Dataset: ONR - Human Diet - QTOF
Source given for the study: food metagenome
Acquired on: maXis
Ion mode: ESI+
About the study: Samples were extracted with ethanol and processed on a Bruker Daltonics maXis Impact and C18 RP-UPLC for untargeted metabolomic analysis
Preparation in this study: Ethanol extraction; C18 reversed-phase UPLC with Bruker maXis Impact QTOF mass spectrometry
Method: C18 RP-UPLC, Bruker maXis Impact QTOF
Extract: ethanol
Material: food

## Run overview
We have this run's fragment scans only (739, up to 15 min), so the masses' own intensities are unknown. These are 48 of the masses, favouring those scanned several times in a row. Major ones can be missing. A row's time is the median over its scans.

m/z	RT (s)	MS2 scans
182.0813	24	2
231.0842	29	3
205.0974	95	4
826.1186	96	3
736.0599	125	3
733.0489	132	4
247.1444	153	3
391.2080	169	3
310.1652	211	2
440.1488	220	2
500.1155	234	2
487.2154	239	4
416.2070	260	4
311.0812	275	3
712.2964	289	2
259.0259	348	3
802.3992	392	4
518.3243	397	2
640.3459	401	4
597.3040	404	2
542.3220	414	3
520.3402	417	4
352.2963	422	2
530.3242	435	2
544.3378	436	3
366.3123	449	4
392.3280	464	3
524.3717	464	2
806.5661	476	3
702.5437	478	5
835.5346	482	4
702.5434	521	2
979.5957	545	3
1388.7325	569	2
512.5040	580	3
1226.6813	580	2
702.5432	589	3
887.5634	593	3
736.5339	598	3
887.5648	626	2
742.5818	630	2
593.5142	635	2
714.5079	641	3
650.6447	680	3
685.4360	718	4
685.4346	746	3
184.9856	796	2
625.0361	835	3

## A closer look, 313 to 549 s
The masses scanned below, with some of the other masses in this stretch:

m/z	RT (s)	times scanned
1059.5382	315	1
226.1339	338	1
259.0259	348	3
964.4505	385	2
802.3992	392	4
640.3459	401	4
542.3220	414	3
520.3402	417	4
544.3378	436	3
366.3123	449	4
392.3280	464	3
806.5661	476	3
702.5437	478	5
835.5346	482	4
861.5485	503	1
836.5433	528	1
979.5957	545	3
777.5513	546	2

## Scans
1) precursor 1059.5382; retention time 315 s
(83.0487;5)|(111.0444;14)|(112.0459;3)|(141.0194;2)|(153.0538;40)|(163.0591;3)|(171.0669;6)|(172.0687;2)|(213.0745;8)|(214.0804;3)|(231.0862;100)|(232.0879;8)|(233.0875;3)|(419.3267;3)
The ion is C52H83O22+. Likely class: Prenol lipids. A better scan would help confirm this.
Peak assignments:
231.0862 C10H15O6+
111.0444 C6H7O2+
83.0487 C5H7O+

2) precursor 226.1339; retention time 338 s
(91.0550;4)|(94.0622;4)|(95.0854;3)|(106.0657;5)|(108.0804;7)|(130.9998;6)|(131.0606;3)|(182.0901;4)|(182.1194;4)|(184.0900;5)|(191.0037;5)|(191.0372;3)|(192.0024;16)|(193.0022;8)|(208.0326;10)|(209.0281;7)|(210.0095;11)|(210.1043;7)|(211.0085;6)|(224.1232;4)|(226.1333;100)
Fragments with one fitting formula: 131.0606 C8H7N2+, 108.0804 C7H10N+, 106.0657 C7H8N+, 95.0854 C7H11+.

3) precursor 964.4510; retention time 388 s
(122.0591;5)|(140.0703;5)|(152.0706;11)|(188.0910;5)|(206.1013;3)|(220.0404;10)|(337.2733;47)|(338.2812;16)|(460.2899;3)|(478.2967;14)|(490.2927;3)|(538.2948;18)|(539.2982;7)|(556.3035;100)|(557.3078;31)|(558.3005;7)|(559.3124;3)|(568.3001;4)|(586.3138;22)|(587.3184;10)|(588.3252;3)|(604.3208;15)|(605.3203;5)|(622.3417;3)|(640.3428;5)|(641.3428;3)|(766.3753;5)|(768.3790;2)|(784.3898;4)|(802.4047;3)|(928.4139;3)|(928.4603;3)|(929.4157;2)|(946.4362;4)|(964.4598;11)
Fragments with one fitting formula: 152.0706 C8H10NO2+, 140.0703 C7H10NO2+.

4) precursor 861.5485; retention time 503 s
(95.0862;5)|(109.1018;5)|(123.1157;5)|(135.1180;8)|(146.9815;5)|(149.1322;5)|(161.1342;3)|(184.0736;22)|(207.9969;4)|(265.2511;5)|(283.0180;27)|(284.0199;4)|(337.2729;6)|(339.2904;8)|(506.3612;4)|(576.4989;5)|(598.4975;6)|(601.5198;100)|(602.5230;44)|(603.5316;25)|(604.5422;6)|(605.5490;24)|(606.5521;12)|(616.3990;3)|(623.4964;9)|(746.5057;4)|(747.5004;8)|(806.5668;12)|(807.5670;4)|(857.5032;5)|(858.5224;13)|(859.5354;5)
Probably PI 36:3, C45H81O13P, as [M+H]+. This ion alone may not settle the call.
Peak assignments:
747.5004 C36H76O13P+
605.5490 C39H73O4+
601.5198 C39H69O4+
339.2904 C21H39O3+
149.1322 C11H17+
109.1018 C8H13+
95.0862 C7H11+

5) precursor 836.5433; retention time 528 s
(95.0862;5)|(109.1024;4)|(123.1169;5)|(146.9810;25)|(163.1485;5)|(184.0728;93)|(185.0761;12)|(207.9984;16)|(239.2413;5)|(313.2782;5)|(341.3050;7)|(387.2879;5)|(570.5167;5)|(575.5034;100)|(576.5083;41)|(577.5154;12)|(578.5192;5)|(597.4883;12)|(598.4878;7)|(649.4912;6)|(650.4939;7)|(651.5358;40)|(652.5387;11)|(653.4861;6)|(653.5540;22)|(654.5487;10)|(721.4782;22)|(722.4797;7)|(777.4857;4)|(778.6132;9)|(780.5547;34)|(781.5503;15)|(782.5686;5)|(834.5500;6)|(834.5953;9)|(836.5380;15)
Likely formula C46H78NO10P ([M+H]+, ion C46H79NO10P+). Likely class: Glycerophospholipids.
Peak assignments:
836.5380 C46H79NO10P+ precursor
780.5547 C44H79NO8P+ loss of C2O2
651.5358 C43H71O4+
650.4939 C45H64NO2+
597.4883 C39H65O4+
575.5034 C37H67O4+
341.3050 C21H41O3+
184.0728 C5H15NO4P+
163.1485 C12H19+
123.1169 C9H15+
95.0862 C7H11+

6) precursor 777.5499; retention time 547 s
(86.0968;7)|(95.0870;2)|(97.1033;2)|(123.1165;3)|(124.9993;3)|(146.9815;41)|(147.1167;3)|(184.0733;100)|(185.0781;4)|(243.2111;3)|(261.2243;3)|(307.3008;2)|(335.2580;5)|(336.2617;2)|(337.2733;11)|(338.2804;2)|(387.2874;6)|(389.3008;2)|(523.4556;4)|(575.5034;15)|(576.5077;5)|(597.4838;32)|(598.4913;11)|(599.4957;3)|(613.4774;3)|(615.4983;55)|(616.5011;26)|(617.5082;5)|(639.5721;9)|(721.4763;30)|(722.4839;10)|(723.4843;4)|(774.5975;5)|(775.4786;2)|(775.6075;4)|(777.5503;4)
A weak lead: PE 36:2;O2, C41H78NO10P, [M+H]+. The selected precursor is its M+1 isotope peak.

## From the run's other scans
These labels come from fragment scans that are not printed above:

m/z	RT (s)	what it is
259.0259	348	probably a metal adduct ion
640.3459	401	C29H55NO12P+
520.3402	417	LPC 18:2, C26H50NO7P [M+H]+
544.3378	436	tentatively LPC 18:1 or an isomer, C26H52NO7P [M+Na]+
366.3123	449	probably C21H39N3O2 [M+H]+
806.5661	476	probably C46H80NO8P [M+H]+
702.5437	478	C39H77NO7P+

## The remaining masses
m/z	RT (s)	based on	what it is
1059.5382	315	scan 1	probably C52H83O22+
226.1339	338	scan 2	unlabelled
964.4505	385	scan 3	unlabelled
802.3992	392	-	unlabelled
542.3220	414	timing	probably [M+Na]+ of the molecule that gives 520.3402 (LPC 18:2)
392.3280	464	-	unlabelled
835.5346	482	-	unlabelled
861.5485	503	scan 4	likely PI 36:3, C45H81O13P [M+H]+
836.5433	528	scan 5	probably C46H78NO10P [M+H]+
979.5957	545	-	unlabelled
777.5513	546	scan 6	perhaps an isotope peak of C41H79NO10P+

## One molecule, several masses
- At 417 s, 2 masses probably come from one molecule, LPC 18:2 (C26H50NO7P): 520.3402 [M+H]+ and 542.3220 [M+Na]+.